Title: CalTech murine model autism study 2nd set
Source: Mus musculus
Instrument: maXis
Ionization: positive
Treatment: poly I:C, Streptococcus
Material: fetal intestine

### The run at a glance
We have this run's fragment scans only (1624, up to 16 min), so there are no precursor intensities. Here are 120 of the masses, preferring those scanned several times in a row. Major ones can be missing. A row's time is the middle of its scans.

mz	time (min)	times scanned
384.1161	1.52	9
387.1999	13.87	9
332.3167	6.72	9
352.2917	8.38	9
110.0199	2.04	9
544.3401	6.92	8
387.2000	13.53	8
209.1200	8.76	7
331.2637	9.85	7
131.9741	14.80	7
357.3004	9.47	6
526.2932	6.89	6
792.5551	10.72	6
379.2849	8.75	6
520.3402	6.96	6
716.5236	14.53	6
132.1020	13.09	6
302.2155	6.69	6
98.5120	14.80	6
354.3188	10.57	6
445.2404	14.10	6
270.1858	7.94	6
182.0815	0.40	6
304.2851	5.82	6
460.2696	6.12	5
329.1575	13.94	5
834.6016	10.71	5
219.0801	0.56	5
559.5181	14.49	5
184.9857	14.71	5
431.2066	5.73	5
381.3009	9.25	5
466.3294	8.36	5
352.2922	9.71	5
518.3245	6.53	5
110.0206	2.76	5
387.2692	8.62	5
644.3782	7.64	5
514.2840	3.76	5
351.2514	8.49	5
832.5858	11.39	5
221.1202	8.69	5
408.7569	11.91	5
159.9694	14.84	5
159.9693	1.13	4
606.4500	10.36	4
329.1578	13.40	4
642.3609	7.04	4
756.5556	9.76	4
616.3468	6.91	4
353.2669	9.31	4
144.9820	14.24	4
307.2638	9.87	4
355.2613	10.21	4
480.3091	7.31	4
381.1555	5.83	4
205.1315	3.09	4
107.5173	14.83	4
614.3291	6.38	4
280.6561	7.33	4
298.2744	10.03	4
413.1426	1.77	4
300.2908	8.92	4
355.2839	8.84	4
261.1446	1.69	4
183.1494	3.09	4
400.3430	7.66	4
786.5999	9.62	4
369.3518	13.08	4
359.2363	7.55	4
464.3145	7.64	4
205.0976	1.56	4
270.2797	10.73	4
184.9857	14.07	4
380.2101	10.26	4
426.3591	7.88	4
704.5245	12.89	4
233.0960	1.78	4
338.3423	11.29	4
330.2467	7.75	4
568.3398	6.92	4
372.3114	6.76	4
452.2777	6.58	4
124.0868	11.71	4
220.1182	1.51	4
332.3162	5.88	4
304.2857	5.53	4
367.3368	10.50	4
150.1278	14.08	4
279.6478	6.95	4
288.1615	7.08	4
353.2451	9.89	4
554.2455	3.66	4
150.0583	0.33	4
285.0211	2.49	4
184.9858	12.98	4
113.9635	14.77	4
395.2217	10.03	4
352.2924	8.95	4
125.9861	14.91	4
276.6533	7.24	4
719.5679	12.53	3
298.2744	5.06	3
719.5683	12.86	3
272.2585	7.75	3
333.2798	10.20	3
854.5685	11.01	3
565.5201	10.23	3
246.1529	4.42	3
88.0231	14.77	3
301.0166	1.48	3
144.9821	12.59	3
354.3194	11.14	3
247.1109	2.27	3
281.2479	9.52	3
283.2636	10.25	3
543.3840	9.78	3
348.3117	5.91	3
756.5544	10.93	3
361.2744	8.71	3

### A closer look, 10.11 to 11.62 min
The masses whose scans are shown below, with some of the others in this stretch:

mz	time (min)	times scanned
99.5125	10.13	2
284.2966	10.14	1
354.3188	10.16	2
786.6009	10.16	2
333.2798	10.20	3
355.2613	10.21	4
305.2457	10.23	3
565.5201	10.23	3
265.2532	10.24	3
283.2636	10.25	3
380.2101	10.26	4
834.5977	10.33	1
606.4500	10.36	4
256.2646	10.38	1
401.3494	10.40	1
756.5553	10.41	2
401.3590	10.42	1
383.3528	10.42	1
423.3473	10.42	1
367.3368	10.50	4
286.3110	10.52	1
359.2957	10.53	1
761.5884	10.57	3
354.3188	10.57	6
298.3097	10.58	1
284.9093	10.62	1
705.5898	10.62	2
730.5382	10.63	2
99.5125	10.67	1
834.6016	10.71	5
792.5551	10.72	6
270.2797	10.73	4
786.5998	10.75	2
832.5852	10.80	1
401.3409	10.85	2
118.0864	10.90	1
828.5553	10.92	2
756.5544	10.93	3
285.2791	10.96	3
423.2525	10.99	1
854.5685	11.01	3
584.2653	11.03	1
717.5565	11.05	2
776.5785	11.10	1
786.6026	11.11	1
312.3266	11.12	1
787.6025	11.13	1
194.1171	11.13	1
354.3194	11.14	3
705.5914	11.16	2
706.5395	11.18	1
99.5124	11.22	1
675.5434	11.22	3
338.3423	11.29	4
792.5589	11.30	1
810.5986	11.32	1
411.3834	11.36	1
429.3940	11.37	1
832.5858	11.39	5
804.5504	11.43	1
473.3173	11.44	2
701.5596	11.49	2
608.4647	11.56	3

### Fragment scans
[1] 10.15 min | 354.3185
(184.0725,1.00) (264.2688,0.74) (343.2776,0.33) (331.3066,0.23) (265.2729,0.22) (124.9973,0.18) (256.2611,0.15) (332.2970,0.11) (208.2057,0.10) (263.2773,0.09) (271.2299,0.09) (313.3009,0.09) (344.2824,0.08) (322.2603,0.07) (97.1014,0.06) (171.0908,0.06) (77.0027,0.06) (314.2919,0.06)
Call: Low-mass fragments fit 97.1014 C7H13+. No confident formula. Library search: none.

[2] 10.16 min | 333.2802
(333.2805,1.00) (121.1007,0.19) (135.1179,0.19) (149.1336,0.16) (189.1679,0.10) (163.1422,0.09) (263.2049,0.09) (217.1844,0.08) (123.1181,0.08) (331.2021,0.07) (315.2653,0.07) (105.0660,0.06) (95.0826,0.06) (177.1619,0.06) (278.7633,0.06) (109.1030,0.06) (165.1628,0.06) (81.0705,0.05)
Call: Tentative composition C22H37O2+.

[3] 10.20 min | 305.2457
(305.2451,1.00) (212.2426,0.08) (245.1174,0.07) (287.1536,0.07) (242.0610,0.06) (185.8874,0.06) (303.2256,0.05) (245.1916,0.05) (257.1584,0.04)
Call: Ion formula C18H34NaO2+; adduct and structure open. Another ion of the same compound would help confirm this.

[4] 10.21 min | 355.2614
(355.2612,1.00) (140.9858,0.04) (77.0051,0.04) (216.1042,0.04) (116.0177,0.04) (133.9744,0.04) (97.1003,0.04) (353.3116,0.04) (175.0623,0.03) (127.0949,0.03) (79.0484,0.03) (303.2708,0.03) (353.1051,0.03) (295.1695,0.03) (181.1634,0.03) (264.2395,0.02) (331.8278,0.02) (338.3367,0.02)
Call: Tentative composition C22H36NaO2+. Another ion of the same compound would help confirm this.

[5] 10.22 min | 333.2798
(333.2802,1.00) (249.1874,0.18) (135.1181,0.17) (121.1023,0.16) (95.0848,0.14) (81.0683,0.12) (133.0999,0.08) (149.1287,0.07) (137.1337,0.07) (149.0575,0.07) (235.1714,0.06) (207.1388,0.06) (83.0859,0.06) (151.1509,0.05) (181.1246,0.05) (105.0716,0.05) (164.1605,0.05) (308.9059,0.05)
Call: Tentative composition C22H37O2+.

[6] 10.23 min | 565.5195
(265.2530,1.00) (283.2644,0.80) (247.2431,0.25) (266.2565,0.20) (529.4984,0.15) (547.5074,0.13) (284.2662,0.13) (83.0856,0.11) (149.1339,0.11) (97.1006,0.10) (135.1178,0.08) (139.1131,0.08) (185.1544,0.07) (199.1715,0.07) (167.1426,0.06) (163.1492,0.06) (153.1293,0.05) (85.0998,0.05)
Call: Ion formula C36H69O4+; adduct and structure open. (p = 1.00). Likely class: Fatty Acyls.
Peaks:
- 547.5074 C36H67O3+ (H2O lost)
- 529.4984 C36H65O2+ (2 H2O lost)
- 283.2644 C18H35O2+
- 265.2530 C18H33O+
- 247.2431 C18H31+
- 185.1544 C11H21O2+
- 167.1426 C11H19O+
- 135.1178 C10H15+
- 97.1006 C7H13+
- 83.0856 C6H11+

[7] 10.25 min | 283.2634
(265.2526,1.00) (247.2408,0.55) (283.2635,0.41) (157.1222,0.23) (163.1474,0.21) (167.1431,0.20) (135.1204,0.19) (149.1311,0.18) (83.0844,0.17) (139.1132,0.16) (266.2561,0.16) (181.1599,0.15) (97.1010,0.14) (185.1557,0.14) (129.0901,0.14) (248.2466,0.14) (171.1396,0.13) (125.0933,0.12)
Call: Ion formula C18H35O2+; adduct and structure open. (p = 1.00).
Peaks:
- 283.2635 precursor
- 265.2526 C18H33O+ (H2O lost)
- 247.2408 C18H31+ (2 H2O lost)
- 167.1431 C11H19O+ (C7H16O lost)
- 157.1222 C9H17O2+ (C9H18 lost)
- 129.0901 C7H13O2+ (C11H22 lost)
- 97.1010 C7H13+ (C11H22O2 lost)

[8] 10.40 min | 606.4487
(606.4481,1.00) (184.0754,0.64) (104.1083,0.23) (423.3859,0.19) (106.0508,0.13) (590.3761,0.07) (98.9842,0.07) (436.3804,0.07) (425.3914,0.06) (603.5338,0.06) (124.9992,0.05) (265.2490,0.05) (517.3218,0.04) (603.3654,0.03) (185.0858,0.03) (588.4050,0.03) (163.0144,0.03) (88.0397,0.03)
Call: Likely formula C32H64NO7P ([M+H]+, ion C32H65NO7P+). (p = 0.91).
Peaks:
- 606.4481 precursor
- 436.3804 C27H50NO3+
- 423.3859 C30H49N+•
- 184.0754 C12H10NO+
- 163.0144 C5H8O4P+
- 124.9992 C2H6O4P+
- 106.0508 C3H8NO3+
- 98.9842 H4O4P+
- 88.0397 C3H6NO2+

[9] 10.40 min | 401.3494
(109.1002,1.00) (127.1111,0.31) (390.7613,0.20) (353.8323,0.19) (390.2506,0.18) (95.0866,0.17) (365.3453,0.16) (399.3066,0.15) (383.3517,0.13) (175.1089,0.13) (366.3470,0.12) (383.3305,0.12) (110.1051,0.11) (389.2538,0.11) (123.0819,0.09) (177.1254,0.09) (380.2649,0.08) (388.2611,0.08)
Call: No confident formula. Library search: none.

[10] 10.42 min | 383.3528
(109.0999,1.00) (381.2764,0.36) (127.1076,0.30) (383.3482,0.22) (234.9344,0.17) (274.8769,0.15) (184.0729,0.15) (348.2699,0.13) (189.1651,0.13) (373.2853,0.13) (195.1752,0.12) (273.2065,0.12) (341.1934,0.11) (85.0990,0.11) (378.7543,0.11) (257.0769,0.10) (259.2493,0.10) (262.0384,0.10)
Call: Tentative composition C24H47O3+. A better scan would help confirm this.

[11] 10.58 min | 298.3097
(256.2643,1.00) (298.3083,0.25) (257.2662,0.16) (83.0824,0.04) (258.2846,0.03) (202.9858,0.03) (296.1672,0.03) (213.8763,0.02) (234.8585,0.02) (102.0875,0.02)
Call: Likely formula C19H39NO ([M+H]+, ion C19H40NO+). A better scan would help confirm this. (p = 0.92).
Peaks:
- 298.3083 precursor
- 256.2643 C16H34NO+ (C3H6 lost)

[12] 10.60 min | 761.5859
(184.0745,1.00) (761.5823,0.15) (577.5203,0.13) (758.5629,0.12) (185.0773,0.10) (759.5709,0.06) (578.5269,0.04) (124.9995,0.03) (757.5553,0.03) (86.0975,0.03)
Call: Tentative composition C42H83NO8P+. The selected precursor is its M+1 isotope peak.

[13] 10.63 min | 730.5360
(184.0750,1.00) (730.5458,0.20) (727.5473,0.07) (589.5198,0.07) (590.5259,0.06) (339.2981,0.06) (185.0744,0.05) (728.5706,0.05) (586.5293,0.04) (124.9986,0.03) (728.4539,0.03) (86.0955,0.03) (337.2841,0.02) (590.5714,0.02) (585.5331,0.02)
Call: Ion formula C40H77NO8P+; adduct and structure open. (p = 1.00).
Peaks:
- 730.5458 precursor
- 590.5259 C34H73NO4P+ (C6H4O4 lost)
- 589.5198 C38H69O4+ (C2H8NO4P lost)
- 184.0750 C12H10NO+

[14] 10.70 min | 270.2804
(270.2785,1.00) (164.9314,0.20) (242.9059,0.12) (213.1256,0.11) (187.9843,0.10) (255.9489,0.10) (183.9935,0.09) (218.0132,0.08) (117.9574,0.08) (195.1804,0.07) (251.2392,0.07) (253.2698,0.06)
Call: Tentative composition C17H36NO+. A better scan would help confirm this.

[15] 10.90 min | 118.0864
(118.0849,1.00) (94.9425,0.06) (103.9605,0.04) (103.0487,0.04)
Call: Ion formula C5H12NO2+; adduct and structure open.

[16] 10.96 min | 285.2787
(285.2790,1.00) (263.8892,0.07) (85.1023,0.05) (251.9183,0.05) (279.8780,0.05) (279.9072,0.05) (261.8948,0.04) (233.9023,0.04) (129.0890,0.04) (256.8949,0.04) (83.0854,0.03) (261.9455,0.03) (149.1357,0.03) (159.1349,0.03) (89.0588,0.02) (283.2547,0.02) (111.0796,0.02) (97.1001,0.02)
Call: Tentative composition C18H37O2+.

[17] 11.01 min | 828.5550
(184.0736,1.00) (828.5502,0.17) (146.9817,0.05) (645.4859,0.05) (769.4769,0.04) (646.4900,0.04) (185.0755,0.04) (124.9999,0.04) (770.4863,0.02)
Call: Tentative composition C46H80NNaO8P+. (p = 0.89).
Peaks:
- 828.5502 precursor
- 769.4769 C43H71NaO8P+ (C3H9N lost)
- 146.9817 C2H5NaO4P+

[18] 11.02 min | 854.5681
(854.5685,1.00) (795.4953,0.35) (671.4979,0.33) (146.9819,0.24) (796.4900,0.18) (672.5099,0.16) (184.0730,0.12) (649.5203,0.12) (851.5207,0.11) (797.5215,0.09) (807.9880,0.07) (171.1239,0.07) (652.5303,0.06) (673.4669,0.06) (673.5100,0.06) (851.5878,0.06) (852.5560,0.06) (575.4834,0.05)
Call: Probably PC 40:7, C48H82NO8P, as [M+Na]+. (p = 0.74).
Peaks:
- 854.5685 precursor
- 796.4900 C44H72NNaO8P+ (C4H10 lost)
- 795.4953 C45H73NaO8P+ (C3H9N lost)
- 649.5203 C43H69O4+
- 575.4834 C40H63O2+
- 146.9819 C2H5NaO4P+

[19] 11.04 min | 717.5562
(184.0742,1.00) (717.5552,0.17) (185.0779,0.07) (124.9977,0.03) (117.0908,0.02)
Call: Tentative composition C39H78N2O7P+.
Peaks:
- 717.5552 precursor
- 184.0742 C5H15NO4P+

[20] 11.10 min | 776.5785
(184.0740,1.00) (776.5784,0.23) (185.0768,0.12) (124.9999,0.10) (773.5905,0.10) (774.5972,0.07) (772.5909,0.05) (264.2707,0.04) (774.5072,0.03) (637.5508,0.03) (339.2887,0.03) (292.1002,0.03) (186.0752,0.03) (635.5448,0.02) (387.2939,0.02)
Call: Probably PC 34:1;O, C42H82NO9P, as [M+H]+. (p = 0.83).
Peaks:
- 776.5784 precursor
- 184.0740 C5H15NO4P+
- 124.9999 C2H6O4P+

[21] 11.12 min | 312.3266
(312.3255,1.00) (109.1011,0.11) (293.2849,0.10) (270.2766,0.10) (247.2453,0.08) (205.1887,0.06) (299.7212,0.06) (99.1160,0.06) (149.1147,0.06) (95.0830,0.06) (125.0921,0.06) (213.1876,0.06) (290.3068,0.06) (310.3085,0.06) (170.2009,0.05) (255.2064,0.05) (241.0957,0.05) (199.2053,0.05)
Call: Tentative composition C20H42NO+.

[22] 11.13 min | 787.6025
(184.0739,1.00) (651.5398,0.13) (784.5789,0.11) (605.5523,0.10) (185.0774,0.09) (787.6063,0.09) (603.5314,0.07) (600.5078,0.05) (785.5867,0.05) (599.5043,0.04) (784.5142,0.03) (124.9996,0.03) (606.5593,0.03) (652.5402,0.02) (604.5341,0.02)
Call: Ion formula C44H85NO8P+; adduct and structure open. The selected precursor is its M+1 isotope peak. (p = 0.95)

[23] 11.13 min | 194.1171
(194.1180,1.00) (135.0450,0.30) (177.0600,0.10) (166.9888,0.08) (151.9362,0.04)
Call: Tentative composition C11H16NO2+. A better scan would help confirm this.

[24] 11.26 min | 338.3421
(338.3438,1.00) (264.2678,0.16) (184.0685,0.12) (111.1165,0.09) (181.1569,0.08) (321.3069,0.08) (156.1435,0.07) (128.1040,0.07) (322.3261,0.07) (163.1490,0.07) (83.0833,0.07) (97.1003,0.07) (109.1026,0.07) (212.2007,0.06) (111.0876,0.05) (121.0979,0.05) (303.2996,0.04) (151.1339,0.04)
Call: Low-mass fragments fit 111.1165 C8H15+. No confident formula. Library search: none.

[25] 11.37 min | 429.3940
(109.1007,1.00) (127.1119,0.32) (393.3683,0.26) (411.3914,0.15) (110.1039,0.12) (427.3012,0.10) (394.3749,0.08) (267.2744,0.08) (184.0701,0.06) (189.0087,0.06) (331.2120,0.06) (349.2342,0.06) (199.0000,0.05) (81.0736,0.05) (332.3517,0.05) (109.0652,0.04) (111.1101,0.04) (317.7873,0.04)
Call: Tentative composition C26H53O4+. A better scan would help confirm this. (p = 0.88).
Peaks:
- 127.1119 C8H15O+
- 109.1007 C8H13+
- 109.0652 C7H9O+

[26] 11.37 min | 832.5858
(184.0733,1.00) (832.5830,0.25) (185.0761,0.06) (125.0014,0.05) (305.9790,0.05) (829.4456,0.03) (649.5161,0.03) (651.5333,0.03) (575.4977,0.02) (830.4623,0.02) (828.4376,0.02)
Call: Fragments are those of a phosphatidylcholine. Mass fits PC 40:7, C48H82NO8P, as [M+H]+.
Peaks:
- 832.5830 precursor
- 184.0733 C5H15NO4P+

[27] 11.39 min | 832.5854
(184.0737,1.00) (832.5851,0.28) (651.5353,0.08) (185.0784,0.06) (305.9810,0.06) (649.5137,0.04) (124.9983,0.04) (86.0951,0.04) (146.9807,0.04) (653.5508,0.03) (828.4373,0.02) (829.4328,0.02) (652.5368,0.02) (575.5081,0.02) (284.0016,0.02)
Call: Likely formula C48H82NO8P ([M+H]+, ion C48H83NO8P+). (p = 0.95).
Peaks:
- 832.5851 precursor
- 184.0737 C5H15NO4P+

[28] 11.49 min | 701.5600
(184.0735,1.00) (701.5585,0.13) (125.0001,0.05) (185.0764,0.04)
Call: Likely formula C39H77N2O6P ([M+H]+, ion C39H78N2O6P+). (p = 1.00).
Peaks:
- 701.5585 precursor
- 184.0735 C5H15NO4P+
- 125.0001 C2H6O4P+

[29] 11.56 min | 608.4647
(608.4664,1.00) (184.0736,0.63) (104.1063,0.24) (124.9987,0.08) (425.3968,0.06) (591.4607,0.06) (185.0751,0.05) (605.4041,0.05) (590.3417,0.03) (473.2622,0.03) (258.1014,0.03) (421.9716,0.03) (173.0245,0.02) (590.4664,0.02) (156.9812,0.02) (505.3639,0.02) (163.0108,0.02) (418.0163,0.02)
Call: LPC 24:0, C32H66NO7P, [M+H]+; lysophosphatidylcholine by its class-specific fragments.
Peaks:
- 608.4664 precursor
- 425.3968 C27H53O3+ (C5H14NO4P lost)
- 184.0736 C5H15NO4P+
- 104.1063 C5H14NO+

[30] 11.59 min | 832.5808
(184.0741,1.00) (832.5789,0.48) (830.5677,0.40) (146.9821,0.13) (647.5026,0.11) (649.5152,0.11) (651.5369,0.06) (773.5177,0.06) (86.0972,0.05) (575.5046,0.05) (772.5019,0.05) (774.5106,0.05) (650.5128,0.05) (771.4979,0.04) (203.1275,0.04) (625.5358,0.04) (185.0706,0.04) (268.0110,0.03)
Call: Likely formula C48H82NO8P ([M+H]+, ion C48H83NO8P+). A better scan would help confirm this. (p = 0.75).
Peaks:
- 832.5789 precursor
- 649.5152 C36H74O7P+ (C12H9NO lost)
- 625.5358 C45H69O+
- 575.5046 C37H67O4+
- 203.1275 C10H19O4+
- 184.0741 C5H15NO4P+
- 86.0972 C5H12N+

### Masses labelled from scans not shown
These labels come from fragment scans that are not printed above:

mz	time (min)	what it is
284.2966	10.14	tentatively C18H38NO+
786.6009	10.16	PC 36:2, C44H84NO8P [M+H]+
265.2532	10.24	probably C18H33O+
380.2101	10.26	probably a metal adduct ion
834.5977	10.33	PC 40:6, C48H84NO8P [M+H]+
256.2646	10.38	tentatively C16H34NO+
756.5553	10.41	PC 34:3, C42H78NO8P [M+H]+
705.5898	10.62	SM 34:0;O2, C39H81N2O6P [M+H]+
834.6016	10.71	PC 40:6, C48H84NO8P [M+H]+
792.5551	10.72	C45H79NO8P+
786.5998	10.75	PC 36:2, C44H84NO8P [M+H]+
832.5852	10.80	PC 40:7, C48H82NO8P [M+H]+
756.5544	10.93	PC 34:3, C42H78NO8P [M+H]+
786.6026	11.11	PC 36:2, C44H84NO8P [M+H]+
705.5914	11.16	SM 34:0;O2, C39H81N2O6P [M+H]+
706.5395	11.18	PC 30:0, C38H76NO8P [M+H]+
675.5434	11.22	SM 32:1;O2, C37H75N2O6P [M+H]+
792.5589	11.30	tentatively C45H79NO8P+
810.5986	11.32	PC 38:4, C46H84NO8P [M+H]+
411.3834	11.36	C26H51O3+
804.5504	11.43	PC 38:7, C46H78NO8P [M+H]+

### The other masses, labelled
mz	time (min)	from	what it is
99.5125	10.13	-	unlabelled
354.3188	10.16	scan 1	unlabelled
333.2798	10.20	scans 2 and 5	tentatively C22H37O2+
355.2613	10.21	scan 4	tentatively C22H36NaO2+
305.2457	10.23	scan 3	probably C18H34NaO2+
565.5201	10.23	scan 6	C36H69O4+
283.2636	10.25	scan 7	C18H35O2+
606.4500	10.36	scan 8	probably C32H64NO7P [M+H]+
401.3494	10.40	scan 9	unlabelled
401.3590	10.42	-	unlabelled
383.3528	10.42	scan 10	tentatively C24H47O3+
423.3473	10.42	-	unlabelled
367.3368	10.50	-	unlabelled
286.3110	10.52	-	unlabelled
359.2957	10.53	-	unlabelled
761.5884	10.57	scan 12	perhaps an isotope peak of C42H83NO8P+
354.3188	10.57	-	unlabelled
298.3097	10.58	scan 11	probably C19H39NO [M+H]+
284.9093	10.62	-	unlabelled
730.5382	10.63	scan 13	C40H77NO8P+
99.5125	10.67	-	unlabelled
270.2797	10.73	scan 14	tentatively C17H36NO+
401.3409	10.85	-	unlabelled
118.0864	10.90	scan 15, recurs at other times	probably C5H12NO2+ (perhaps background, or a peak's tail)
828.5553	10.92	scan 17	tentatively C46H80NNaO8P+
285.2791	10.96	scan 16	tentatively C18H37O2+
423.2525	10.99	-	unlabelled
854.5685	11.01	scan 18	likely PC 40:7, C48H82NO8P [M+Na]+
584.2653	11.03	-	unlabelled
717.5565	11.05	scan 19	tentatively C39H78N2O7P+
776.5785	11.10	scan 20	likely PC 34:1;O, C42H82NO9P [M+H]+
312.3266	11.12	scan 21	tentatively C20H42NO+
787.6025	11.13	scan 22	perhaps an isotope peak of C44H85NO8P+
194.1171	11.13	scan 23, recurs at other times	tentatively C11H16NO2+ (perhaps background, or a peak's tail)
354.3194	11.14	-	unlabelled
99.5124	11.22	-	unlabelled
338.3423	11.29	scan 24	unlabelled
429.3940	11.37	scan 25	tentatively C26H53O4+
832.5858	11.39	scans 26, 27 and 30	PC 40:7, C48H82NO8P [M+H]+
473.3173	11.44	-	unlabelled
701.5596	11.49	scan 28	probably C39H77N2O6P [M+H]+
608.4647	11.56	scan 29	LPC 24:0, C32H66NO7P [M+H]+